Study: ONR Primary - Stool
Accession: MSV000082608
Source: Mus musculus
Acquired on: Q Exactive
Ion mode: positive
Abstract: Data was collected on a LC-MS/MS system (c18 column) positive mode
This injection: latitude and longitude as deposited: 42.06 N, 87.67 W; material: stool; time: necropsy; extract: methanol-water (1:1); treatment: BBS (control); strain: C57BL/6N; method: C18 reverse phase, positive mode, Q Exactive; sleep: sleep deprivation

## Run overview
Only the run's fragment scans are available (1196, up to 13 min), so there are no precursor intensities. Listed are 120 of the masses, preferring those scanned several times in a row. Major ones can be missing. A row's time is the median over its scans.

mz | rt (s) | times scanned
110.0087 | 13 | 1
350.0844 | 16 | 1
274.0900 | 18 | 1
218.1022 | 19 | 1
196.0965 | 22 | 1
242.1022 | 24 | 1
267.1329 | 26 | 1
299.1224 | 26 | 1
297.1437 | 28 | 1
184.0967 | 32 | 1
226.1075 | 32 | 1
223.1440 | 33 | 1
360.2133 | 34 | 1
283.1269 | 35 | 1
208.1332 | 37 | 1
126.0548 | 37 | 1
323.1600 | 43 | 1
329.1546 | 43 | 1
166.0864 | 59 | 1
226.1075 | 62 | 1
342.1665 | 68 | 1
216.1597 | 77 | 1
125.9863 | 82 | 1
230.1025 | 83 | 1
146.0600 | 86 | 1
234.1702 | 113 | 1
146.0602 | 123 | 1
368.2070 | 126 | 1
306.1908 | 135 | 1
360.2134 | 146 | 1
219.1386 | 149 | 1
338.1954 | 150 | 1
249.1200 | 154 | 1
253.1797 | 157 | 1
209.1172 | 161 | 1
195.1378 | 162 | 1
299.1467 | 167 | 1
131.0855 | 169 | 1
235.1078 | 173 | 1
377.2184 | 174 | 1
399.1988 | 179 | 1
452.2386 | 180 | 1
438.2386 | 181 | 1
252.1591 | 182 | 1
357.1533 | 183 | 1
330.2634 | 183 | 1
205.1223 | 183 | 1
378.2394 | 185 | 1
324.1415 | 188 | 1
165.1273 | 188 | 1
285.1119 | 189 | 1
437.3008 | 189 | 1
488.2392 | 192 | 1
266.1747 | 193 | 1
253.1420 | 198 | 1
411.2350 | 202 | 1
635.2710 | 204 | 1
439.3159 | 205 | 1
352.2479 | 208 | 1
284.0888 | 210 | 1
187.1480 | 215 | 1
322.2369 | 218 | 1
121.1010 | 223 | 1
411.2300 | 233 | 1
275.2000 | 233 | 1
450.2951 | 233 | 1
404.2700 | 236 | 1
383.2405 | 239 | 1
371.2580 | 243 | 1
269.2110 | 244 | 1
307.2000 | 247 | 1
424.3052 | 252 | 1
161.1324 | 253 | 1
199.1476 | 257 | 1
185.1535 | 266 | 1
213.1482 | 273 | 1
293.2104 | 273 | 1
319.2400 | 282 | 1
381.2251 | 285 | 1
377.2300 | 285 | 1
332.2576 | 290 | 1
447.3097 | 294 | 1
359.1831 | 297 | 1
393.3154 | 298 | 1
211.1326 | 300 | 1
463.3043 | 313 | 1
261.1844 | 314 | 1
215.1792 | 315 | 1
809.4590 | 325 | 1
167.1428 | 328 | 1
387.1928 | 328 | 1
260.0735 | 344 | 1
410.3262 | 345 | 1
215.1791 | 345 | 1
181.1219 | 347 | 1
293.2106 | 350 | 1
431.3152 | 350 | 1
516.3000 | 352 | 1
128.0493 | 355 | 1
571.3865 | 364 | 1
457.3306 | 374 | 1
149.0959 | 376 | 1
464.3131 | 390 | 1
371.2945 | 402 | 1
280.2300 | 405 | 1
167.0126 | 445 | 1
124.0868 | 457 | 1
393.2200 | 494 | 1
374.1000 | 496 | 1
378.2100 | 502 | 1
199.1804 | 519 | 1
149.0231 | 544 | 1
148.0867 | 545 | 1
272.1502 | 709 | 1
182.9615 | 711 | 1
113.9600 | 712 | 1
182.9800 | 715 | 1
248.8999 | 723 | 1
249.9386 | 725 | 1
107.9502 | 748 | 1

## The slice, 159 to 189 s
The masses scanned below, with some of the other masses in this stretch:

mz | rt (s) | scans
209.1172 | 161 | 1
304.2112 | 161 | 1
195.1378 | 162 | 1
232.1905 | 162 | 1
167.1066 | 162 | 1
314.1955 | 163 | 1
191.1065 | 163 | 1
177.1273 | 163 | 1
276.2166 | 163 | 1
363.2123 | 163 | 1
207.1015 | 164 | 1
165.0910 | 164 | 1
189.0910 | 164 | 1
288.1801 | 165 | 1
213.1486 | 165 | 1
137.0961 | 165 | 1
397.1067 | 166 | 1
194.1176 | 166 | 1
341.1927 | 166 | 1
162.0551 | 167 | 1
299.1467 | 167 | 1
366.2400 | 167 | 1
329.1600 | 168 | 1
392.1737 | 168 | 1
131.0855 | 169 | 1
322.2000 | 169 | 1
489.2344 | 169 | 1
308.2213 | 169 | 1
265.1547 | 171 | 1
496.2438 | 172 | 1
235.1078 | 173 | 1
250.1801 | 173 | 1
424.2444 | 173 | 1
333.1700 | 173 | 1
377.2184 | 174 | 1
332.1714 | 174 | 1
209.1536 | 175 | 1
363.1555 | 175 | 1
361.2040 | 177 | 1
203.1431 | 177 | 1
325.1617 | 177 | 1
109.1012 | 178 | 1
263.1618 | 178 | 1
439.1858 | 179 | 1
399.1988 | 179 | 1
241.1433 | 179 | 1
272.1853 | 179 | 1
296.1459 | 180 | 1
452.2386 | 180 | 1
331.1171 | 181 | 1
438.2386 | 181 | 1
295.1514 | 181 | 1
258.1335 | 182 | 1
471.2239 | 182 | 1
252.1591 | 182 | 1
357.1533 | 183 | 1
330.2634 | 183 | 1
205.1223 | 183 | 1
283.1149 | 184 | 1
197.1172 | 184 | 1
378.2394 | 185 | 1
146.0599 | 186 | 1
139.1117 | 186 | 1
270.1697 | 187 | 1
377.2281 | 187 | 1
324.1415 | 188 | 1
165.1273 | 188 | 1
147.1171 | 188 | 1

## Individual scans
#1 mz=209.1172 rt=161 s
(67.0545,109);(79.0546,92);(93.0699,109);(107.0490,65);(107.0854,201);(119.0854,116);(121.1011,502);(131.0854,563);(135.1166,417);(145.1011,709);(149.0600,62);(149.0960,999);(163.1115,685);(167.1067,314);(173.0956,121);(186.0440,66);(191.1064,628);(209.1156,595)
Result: Formula C12H16O3, ion [M+H]+. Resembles 2-Methyl-3-methoxy-4-phenylbutyric acid (COC(Cc1ccccc1)C(C)C(=O)O) but not peak for peak; possibly an isomer.
Peaks: m/z 67.0545 C5H7+ | m/z 79.0546 C6H7+ | m/z 93.0699 C7H9+ | m/z 107.0490 C7H7O+ | m/z 107.0854 C8H11+ | m/z 119.0854 C9H11+ | m/z 121.1011 C9H13+ | m/z 131.0854 C10H11+ | m/z 135.1166 C10H15+ | m/z 145.1011 C11H13+ | m/z 149.0600 C9H9O2+ | m/z 149.0960 C10H13O+ | m/z 163.1115 C11H15O+ | m/z 167.1067 C10H15O2+ | m/z 173.0956 C12H13O+ | m/z 191.1064 C12H15O2+ | m/z 209.1156 precursor

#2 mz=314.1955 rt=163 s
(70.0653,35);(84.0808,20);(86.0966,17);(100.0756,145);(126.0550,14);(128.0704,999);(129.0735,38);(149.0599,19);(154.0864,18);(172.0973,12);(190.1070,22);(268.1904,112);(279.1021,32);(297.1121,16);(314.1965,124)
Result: Ion formula C16H28NO5+; adduct and structure open. Confidence 0.99.
Peaks: m/z 100.0756 C5H10NO+ | m/z 128.0704 C6H10NO2+ | m/z 268.1904 C15H26NO3+ | m/z 314.1965 precursor

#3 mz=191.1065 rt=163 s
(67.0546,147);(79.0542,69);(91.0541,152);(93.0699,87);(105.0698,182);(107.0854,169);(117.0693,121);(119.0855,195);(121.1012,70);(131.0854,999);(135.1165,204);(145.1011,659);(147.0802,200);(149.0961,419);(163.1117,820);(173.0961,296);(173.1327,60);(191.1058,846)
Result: Comes out with scan 1, and together they fit one molecule, C12H16O3, as [M+H]+ there and [M+H-H2O]+ here. That would make the ion C12H15O2+.
Peaks: m/z 67.0546 C5H7+ | m/z 79.0542 C6H7+ | m/z 91.0541 C7H7+ | m/z 93.0699 C7H9+ | m/z 105.0698 C8H9+ | m/z 107.0854 C8H11+ | m/z 117.0693 C9H9+ | m/z 119.0855 C9H11+ | m/z 121.1012 C9H13+ | m/z 131.0854 C10H11+ | m/z 135.1165 C10H15+ | m/z 145.1011 C11H13+ | m/z 147.0802 C10H11O+ | m/z 149.0961 C10H13O+ | m/z 163.1117 C11H15O+ | m/z 173.0961 C12H13O+ | m/z 191.1058 precursor

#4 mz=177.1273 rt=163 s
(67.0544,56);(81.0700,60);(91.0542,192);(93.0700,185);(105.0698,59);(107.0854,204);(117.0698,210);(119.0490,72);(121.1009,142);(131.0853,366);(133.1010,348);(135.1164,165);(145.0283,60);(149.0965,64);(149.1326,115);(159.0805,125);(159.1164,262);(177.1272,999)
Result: Ion formula C12H17O+; adduct and structure open. Confidence 1.00.
Peaks: m/z 67.0544 C5H7+ | m/z 81.0700 C6H9+ | m/z 91.0542 C7H7+ | m/z 93.0700 C7H9+ | m/z 105.0698 C8H9+ | m/z 107.0854 C8H11+ | m/z 117.0698 C9H9+ | m/z 119.0490 C8H7O+ | m/z 121.1009 C9H13+ | m/z 131.0853 C10H11+ | m/z 133.1010 C10H13+ | m/z 135.1164 C10H15+ | m/z 149.0965 C10H13O+ | m/z 149.1326 C11H17+ | m/z 159.1164 C12H15+ | m/z 177.1272 precursor

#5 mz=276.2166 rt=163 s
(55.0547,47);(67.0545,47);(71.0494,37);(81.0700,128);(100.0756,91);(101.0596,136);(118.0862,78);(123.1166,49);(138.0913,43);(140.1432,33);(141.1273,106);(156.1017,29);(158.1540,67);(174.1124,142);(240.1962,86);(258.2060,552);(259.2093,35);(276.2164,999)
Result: C14H30NO4+; most likely C14H29NO4 as [M+H]+. No structure assigned. Confidence 0.96.
Peaks: m/z 55.0547 C4H7+ | m/z 67.0545 C5H7+ | m/z 71.0494 C4H7O+ | m/z 81.0700 C6H9+ | m/z 100.0756 C5H10NO+ | m/z 101.0596 C5H9O2+ | m/z 118.0862 C5H12NO2+ | m/z 123.1166 C9H15+ | m/z 138.0913 C8H12NO+ | m/z 140.1432 C9H18N+ | m/z 141.1273 C9H17O+ | m/z 158.1540 C9H20NO+ | m/z 174.1124 C8H16NO3+ | m/z 240.1962 C14H26NO2+ | m/z 258.2060 C14H28NO3+ | m/z 276.2164 precursor

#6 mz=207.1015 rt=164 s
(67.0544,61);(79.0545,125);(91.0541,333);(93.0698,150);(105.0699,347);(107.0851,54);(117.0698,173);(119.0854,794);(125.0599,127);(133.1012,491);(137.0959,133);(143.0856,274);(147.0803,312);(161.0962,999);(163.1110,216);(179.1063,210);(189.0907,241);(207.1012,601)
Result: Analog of 2-Methyl-3-methoxy-4-phenylbutyric acid (COC(Cc1ccccc1)C(C)C(=O)O); mass difference -2.0157, -H2. So [M+H]+ of C12H14O3. The formula is firmer than the structure.
Peaks: m/z 67.0544 C5H7+ | m/z 79.0545 C6H7+ | m/z 91.0541 C7H7+ | m/z 93.0698 C7H9+ | m/z 105.0699 C8H9+ | m/z 107.0851 C8H11+ | m/z 117.0698 C9H9+ | m/z 119.0854 C9H11+ | m/z 133.1012 C10H13+ | m/z 143.0856 C11H11+ | m/z 147.0803 C10H11O+ | m/z 161.0962 C11H13O+ | m/z 163.1110 C11H15O+ | m/z 179.1063 C11H15O2+ | m/z 189.0907 C12H13O2+ | m/z 207.1012 precursor

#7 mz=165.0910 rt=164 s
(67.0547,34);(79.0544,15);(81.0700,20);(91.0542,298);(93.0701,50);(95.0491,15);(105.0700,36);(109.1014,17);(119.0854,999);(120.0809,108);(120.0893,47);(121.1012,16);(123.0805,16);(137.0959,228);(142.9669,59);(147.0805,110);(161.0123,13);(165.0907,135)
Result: Precursor ion composition C10H13O2+; no structure assigned.
Peaks: m/z 91.0542 C7H7+ | m/z 93.0701 C7H9+ | m/z 119.0854 C9H11+ | m/z 137.0959 C9H13O+ | m/z 147.0805 C10H11O+ | m/z 165.0907 precursor

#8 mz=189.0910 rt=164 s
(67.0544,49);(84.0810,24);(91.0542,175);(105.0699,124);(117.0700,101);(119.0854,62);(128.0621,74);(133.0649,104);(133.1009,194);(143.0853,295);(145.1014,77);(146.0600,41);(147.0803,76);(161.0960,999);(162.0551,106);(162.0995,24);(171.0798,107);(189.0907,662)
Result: Appears at about the same time as scan 6, and together they fit one molecule, C12H14O3, as [M+H]+ there and [M+H-H2O]+ here. So this ion is probably C12H13O2+.
Peaks: m/z 67.0544 C5H7+ | m/z 91.0542 C7H7+ | m/z 105.0699 C8H9+ | m/z 117.0700 C9H9+ | m/z 119.0854 C9H11+ | m/z 133.0649 C9H9O+ | m/z 133.1009 C10H13+ | m/z 143.0853 C11H11+ | m/z 145.1014 C11H13+ | m/z 147.0803 C10H11O+ | m/z 161.0960 C11H13O+ | m/z 171.0798 C12H11O+ | m/z 189.0907 precursor

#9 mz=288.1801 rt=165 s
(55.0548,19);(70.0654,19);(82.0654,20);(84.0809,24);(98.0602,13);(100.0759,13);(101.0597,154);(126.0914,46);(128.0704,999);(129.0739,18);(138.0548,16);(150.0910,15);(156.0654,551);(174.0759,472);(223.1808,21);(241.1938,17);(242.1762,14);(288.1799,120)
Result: C14H26NO5+; most likely C14H25NO5 as [M+H]+. No structure assigned. Confidence 0.90. Likely class: Carboxylic acids and derivatives.
Peaks: m/z 101.0597 C5H9O2+ | m/z 126.0914 C7H12NO+ | m/z 128.0704 C6H10NO2+ | m/z 156.0654 C7H10NO3+ | m/z 174.0759 C7H12NO4+ | m/z 288.1799 precursor

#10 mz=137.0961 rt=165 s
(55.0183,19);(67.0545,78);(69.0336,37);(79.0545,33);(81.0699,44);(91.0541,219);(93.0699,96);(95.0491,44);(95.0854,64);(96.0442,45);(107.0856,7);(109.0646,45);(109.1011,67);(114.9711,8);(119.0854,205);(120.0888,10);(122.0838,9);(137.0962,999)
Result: Ion formula C9H13O+; adduct and structure open. Confidence 1.00.
Peaks: m/z 55.0183 C3H3O+ | m/z 67.0545 C5H7+ | m/z 69.0336 C4H5O+ | m/z 79.0545 C6H7+ | m/z 81.0699 C6H9+ | m/z 91.0541 C7H7+ | m/z 93.0699 C7H9+ | m/z 95.0491 C6H7O+ | m/z 95.0854 C7H11+ | m/z 109.0646 C7H9O+ | m/z 109.1011 C8H13+ | m/z 119.0854 C9H11+ | m/z 137.0962 precursor

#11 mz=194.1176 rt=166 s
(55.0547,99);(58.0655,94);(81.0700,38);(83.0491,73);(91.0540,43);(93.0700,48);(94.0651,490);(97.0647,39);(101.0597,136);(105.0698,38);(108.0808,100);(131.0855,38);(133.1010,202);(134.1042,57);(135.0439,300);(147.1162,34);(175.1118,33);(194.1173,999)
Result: Ion formula C11H16NO2+; adduct and structure open. Confidence 1.00.
Possible structures for C11H16NO2 [M]+ (probability): (4-carboxyphenyl)methyl-trimethylazanium, C[N+](C)(C)Cc1ccc(C(=O)O)cc1 (0.18) | (3-carboxyphenyl)methyl-trimethylazanium, C[N+](C)(C)Cc1cccc(C(=O)O)c1 (0.04) | none of these (0.78)
Peaks: m/z 55.0547 C4H7+ | m/z 58.0655 C3H8N+ | m/z 81.0700 C6H9+ | m/z 83.0491 C5H7O+ | m/z 91.0540 C7H7+ | m/z 93.0700 C7H9+ | m/z 94.0651 C6H8N+ | m/z 97.0647 C6H9O+ | m/z 101.0597 C5H9O2+ | m/z 105.0698 C8H9+ | m/z 108.0808 C7H10N+ | m/z 131.0855 C10H11+ | m/z 133.1010 C10H13+ | m/z 135.0439 C8H7O2+ | m/z 194.1173 precursor

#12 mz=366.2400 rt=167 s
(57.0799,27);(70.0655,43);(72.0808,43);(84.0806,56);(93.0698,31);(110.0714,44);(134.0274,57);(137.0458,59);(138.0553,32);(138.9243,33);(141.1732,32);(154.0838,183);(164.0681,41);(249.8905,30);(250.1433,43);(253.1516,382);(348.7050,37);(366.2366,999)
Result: By mass alone: 138.0553 C7H8NO2+, 137.0458 C5H5N4O+, 110.0714 C5H8N3+, 93.0698 C7H9+, 84.0806 C5H10N+, 72.0808 C4H10N+, 70.0655 C4H8N+.

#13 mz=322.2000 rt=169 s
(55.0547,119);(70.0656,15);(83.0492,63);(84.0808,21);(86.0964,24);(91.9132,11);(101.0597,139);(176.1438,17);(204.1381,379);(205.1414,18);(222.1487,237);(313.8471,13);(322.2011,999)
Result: Ion formula C18H28NO4+; adduct and structure open. Confidence 1.00.
Peaks: m/z 55.0547 C4H7+ | m/z 83.0492 C5H7O+ | m/z 84.0808 C5H10N+ | m/z 86.0964 C5H12N+ | m/z 101.0597 C5H9O2+ | m/z 176.1438 C12H18N+ | m/z 204.1381 C13H18NO+ | m/z 222.1487 C13H20NO2+ | m/z 322.2011 precursor

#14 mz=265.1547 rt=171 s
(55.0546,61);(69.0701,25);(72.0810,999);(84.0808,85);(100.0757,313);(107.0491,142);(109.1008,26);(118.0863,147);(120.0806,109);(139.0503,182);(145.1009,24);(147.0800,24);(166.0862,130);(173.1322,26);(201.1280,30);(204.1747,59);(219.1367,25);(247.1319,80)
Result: C14H21N2O3+; most likely C14H20N2O3 as [M+H]+. No structure assigned. Confidence 0.96.
Possible structures for C14H20N2O3 [M+H]+ (probability): Valylphenylalanine, CC(C)C(N)C(=O)NC(Cc1ccccc1)C(=O)O (0.38) | none of these (0.62)
Peaks: m/z 55.0546 C4H7+ | m/z 72.0810 C4H10N+ | m/z 84.0808 C5H10N+ | m/z 100.0757 C5H10NO+ | m/z 107.0491 C7H7O+ | m/z 118.0863 C5H12NO2+ | m/z 120.0806 C8H10N+ | m/z 139.0503 C6H7N2O2+ | m/z 166.0862 C9H12NO2+

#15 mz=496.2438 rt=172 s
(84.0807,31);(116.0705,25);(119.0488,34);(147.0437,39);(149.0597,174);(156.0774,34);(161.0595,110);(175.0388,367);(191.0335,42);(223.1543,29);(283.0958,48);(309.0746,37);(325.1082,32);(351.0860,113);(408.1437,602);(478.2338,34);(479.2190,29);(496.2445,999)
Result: C27H34N3O6+; most likely C27H33N3O6 as [M+H]+. No structure assigned. Confidence 0.94.
Possible structures for C27H33N3O6 [M+H]+ (probability): COc1c2ccc(c1OC)Oc1cc(ccc1O)C=CC(=O)NCCCNCCCCNC(=O)C=C2 (0.09) | COc1ccc2cc1Oc1cc(cc(OC)c1O)C=CC(=O)NCCCCNCCCNC(=O)C=C2 (0.06) | COc1cc2ccc1Oc1cc(cc(OC)c1O)C=CC(=O)NCCCCNCCCNC(=O)C=C2 (in silico) (0.04) | COc1cc2ccc1Oc1cc(cc(OC)c1O)C=CC(=O)NCCCNCCCCNC(=O)C=C2 (in silico) (0.03) | none of these (0.78)
Peaks: m/z 84.0807 C5H10N+ | m/z 116.0705 C5H10NO2+ | m/z 119.0488 C8H7O+ | m/z 147.0437 C9H7O2+ | m/z 149.0597 C9H9O2+ | m/z 156.0774 C6H10N3O2+ | m/z 161.0595 C10H9O2+ | m/z 175.0388 C10H7O3+ | m/z 191.0335 C10H7O4+ | m/z 223.1543 C10H23O5+ | m/z 283.0958 C17H15O4+ | m/z 309.0746 C18H13O5+ | m/z 325.1082 C19H17O5+ | m/z 351.0860 C20H15O6+ | m/z 408.1437 C23H22NO6+ | m/z 478.2338 C27H32N3O5+ | m/z 479.2190 C27H31N2O6+ | m/z 496.2445 precursor

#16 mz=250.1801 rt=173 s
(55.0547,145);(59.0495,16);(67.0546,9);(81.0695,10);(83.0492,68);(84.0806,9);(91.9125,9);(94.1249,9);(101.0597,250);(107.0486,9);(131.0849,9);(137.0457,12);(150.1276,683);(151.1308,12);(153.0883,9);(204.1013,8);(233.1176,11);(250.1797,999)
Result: Ion formula C15H24NO2+; adduct and structure open. Confidence 1.00.
Peaks: m/z 55.0547 C4H7+ | m/z 83.0492 C5H7O+ | m/z 101.0597 C5H9O2+ | m/z 150.1276 C10H16N+ | m/z 250.1797 precursor

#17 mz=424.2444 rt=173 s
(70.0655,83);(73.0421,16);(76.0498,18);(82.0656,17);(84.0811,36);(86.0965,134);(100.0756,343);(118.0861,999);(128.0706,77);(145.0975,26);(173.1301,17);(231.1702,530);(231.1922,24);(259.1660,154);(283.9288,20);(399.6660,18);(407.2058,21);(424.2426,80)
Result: C21H34N3O6+; most likely C21H33N3O6 as [M+H]+. No structure assigned. Confidence 0.98. Likely class: Carboxylic acids and derivatives.
Peaks: m/z 70.0655 C4H8N+ | m/z 86.0965 C5H12N+ | m/z 100.0756 C5H10NO+ | m/z 118.0861 C5H12NO2+ | m/z 128.0706 C6H10NO2+ | m/z 231.1702 C11H23N2O3+ | m/z 259.1660 C12H23N2O4+ | m/z 424.2426 precursor

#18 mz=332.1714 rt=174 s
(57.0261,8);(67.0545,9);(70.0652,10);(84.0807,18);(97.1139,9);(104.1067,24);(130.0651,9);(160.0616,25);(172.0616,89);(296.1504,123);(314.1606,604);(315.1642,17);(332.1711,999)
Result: C16H22N5O3+ fits the precursor's mass; [M+H]+ of C16H21N5O3. Structure not assigned.
Peaks: m/z 160.0616 C7H6N5+ | m/z 172.0616 C8H6N5+ | m/z 296.1504 C16H18N5O+ | m/z 314.1606 C16H20N5O2+ | m/z 332.1711 precursor

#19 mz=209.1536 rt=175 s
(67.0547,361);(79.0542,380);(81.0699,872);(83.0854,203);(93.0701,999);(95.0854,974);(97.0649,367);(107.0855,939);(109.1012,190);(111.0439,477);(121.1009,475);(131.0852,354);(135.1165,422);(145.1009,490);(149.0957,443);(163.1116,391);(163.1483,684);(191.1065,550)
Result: Ion formula C13H21O2+; adduct and structure open. Confidence 1.00.
Peaks: m/z 67.0547 C5H7+ | m/z 79.0542 C6H7+ | m/z 81.0699 C6H9+ | m/z 83.0854 C6H11+ | m/z 93.0701 C7H9+ | m/z 95.0854 C7H11+ | m/z 97.0649 C6H9O+ | m/z 107.0855 C8H11+ | m/z 109.1012 C8H13+ | m/z 111.0439 C6H7O2+ | m/z 121.1009 C9H13+ | m/z 131.0852 C10H11+ | m/z 135.1165 C10H15+ | m/z 145.1009 C11H13+ | m/z 149.0957 C10H13O+ | m/z 163.1116 C11H15O+ | m/z 163.1483 C12H19+

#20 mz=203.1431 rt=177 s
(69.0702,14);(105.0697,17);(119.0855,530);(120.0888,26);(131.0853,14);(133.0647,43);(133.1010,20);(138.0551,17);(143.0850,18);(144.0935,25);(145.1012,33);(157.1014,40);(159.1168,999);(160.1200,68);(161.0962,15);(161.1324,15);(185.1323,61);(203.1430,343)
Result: Ion formula C14H19O+; adduct and structure open. Confidence 0.99.
Peaks: m/z 119.0855 C9H11+ | m/z 133.0647 C9H9O+ | m/z 159.1168 C12H15+ | m/z 185.1323 C14H17+ | m/z 203.1430 precursor

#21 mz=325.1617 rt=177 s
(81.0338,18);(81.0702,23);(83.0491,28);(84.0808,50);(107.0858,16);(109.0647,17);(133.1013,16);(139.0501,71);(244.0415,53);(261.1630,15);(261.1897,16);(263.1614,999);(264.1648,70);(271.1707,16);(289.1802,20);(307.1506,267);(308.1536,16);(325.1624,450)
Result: C15H26NaO6+; most likely C15H26O6 as [M+Na]+. No structure assigned. Confidence 0.96.
Peaks: m/z 263.1614 C14H24NaO3+ | m/z 307.1506 C15H24NaO5+ | m/z 325.1624 precursor

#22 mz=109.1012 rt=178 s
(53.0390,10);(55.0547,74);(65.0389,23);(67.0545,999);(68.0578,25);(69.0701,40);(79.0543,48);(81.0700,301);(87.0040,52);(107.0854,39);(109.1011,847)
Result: Ion formula C8H13+; adduct and structure open. Confidence 1.00.
Peaks: m/z 55.0547 C4H7+ | m/z 67.0545 C5H7+ | m/z 79.0543 C6H7+ | m/z 81.0700 C6H9+ | m/z 109.1011 precursor

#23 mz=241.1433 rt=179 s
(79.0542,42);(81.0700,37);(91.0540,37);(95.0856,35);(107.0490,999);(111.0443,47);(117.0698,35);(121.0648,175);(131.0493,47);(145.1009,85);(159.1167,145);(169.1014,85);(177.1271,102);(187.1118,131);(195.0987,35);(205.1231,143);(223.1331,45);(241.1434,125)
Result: C13H21O4+; most likely C13H20O4 as [M+H]+. No structure assigned. Confidence 0.76.
Peaks: m/z 79.0542 C6H7+ | m/z 107.0490 C7H7O+ | m/z 111.0443 C6H7O2+ | m/z 121.0648 C8H9O+ | m/z 131.0493 C9H7O+ | m/z 145.1009 C11H13+ | m/z 159.1167 C12H15+ | m/z 169.1014 C13H13+ | m/z 177.1271 C12H17O+ | m/z 187.1118 C13H15O+ | m/z 205.1231 C13H17O2+ | m/z 223.1331 C13H19O3+ | m/z 241.1434 precursor

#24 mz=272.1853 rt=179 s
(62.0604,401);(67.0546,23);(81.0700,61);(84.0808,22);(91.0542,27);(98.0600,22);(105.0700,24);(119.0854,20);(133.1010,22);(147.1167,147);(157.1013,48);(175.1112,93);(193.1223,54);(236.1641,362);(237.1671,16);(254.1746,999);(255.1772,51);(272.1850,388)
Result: Ion formula C14H26NO4+; adduct and structure open. Confidence 1.00.
Peaks: m/z 62.0604 C2H8NO+ | m/z 81.0700 C6H9+ | m/z 147.1167 C11H15+ | m/z 157.1013 C12H13+ | m/z 175.1112 C12H15O+ | m/z 193.1223 C12H17O2+ | m/z 236.1641 C14H22NO2+ | m/z 254.1746 C14H24NO3+ | m/z 272.1850 precursor

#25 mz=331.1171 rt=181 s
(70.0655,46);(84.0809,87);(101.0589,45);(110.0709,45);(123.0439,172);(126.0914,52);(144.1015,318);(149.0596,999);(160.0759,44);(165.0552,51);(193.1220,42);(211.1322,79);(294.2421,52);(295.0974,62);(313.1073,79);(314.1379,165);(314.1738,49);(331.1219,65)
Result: C18H19O6+; most likely C18H18O6 as [M+H]+. No structure assigned. Confidence 0.95. Likely class: Furanoid lignans.
Peaks: m/z 101.0589 C5H9O2+ | m/z 123.0439 C7H7O2+ | m/z 149.0596 C9H9O2+ | m/z 165.0552 C9H9O3+ | m/z 295.0974 C18H15O4+ | m/z 313.1073 C18H17O5+

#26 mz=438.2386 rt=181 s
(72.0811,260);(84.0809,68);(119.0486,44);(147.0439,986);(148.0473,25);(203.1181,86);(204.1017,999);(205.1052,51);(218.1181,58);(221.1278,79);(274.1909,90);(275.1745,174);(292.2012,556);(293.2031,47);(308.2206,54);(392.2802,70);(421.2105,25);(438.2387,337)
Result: Formula C25H31N3O4, ion [M+H]+. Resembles Dicoumaroyl Spermidine (O=C(C=Cc1ccc(O)cc1)NCCCCNCCCNC(=O)C=Cc1ccc(O)cc1) but not peak for peak; possibly an isomer.
Peaks: m/z 72.0811 C4H10N+ | m/z 119.0486 C8H7O+ | m/z 147.0439 C9H7O2+ | m/z 203.1181 C12H15N2O+ | m/z 204.1017 C12H14NO2+ | m/z 221.1278 C12H17N2O2+ | m/z 274.1909 C16H24N3O+ | m/z 275.1745 C16H23N2O2+ | m/z 292.2012 C16H26N3O2+ | m/z 421.2105 C25H29N2O4+ | m/z 438.2387 precursor

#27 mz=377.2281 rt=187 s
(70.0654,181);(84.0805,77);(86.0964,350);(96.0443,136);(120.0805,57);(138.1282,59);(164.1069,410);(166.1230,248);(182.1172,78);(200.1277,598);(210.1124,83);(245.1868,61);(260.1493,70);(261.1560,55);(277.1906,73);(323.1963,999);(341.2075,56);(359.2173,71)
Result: C17H33N2O7+; most likely C17H32N2O7 as [M+H]+. No structure assigned. Confidence 0.87.
Peaks: m/z 70.0654 C4H8N+ | m/z 84.0805 C5H10N+ | m/z 86.0964 C5H12N+ | m/z 96.0443 C5H6NO+ | m/z 120.0805 C8H10N+ | m/z 138.1282 C9H16N+ | m/z 164.1069 C10H14NO+ | m/z 166.1230 C10H16NO+ | m/z 182.1172 C10H16NO2+ | m/z 200.1277 C10H18NO3+ | m/z 245.1868 C12H25N2O3+ | m/z 260.1493 C12H22NO5+ | m/z 277.1906 C16H25N2O2+ | m/z 323.1963 C17H27N2O4+ | m/z 341.2075 C17H29N2O5+ | m/z 359.2173 C17H31N2O6+

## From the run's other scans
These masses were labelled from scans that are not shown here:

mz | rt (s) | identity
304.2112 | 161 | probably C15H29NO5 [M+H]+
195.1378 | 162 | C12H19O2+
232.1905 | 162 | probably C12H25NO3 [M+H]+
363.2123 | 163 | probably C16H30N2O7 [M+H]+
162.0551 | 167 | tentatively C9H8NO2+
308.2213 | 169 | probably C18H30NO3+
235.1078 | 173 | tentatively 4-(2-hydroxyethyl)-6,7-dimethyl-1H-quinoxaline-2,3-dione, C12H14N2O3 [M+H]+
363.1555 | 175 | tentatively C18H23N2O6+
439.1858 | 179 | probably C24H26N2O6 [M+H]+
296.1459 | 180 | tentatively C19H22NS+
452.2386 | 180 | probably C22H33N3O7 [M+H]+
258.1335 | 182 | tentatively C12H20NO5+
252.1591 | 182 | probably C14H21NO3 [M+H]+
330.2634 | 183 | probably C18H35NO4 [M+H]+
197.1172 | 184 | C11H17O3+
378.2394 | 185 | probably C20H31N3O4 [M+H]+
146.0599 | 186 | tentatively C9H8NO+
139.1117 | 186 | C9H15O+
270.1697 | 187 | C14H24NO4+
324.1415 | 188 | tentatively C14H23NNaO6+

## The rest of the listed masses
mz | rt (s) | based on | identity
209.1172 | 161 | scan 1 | tentatively 2-Methyl-3-methoxy-4-phenylbutyric acid or an isomer, C12H16O3 [M+H]+
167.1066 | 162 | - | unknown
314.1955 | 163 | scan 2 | C16H28NO5+
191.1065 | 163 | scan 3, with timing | probably [M+H-H2O]+ of the molecule that gives 209.1172 (tentatively 2-Methyl-3-methoxy-4-phenylbutyric acid or an isomer)
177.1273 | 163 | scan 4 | C12H17O+
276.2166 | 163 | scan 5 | probably C14H29NO4 [M+H]+
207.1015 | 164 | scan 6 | probably C12H14O3 [M+H]+
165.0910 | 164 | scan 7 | C10H13O2+
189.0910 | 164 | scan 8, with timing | probably [M+H-H2O]+ of the molecule that gives 207.1015 (C12H14O3)
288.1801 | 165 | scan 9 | probably C14H25NO5 [M+H]+
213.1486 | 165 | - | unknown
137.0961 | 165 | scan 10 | C9H13O+
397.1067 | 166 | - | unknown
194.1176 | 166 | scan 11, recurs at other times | C11H16NO2+ (perhaps background, or a peak's tail)
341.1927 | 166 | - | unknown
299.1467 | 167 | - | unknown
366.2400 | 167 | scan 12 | unknown
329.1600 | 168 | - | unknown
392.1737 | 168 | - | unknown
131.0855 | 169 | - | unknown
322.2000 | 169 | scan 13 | C18H28NO4+
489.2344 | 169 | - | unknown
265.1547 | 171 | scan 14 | probably C14H20N2O3 [M+H]+
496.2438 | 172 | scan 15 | probably C27H33N3O6 [M+H]+
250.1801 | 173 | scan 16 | C15H24NO2+
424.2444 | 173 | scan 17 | probably C21H33N3O6 [M+H]+
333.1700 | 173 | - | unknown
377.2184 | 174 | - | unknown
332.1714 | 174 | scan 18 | probably C16H21N5O3 [M+H]+
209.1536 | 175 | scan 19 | C13H21O2+
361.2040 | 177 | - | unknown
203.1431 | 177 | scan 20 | C14H19O+
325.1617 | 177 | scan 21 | probably C15H26O6 [M+Na]+
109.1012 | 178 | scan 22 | C8H13+
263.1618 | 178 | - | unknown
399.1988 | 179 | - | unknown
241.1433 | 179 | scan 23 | probably C13H20O4 [M+H]+
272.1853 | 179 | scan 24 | C14H26NO4+
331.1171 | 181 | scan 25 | probably C18H18O6 [M+H]+
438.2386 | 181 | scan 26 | tentatively Dicoumaroyl Spermidine or an isomer, C25H31N3O4 [M+H]+
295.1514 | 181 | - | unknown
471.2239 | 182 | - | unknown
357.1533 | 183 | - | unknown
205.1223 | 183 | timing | probably [M+H-2H2O]+ of the molecule that gives 241.1433 (C13H20O4)
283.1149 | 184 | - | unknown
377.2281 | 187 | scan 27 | probably C17H32N2O7 [M+H]+
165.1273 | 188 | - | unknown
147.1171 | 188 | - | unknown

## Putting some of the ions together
- At 161 s, 2 masses probably come from one molecule, tentatively 2-Methyl-3-methoxy-4-phenylbutyric acid or an isomer (C12H16O3): 209.1172 [M+H]+ and 191.1065 [M+H-H2O]+.
- At 164 s, 2 masses probably come from one molecule, C12H14O3: 207.1015 [M+H]+ and 189.0910 [M+H-H2O]+.
- At 179 s, 2 masses probably come from one molecule, C13H20O4: 241.1433 [M+H]+ and 205.1223 [M+H-2H2O]+.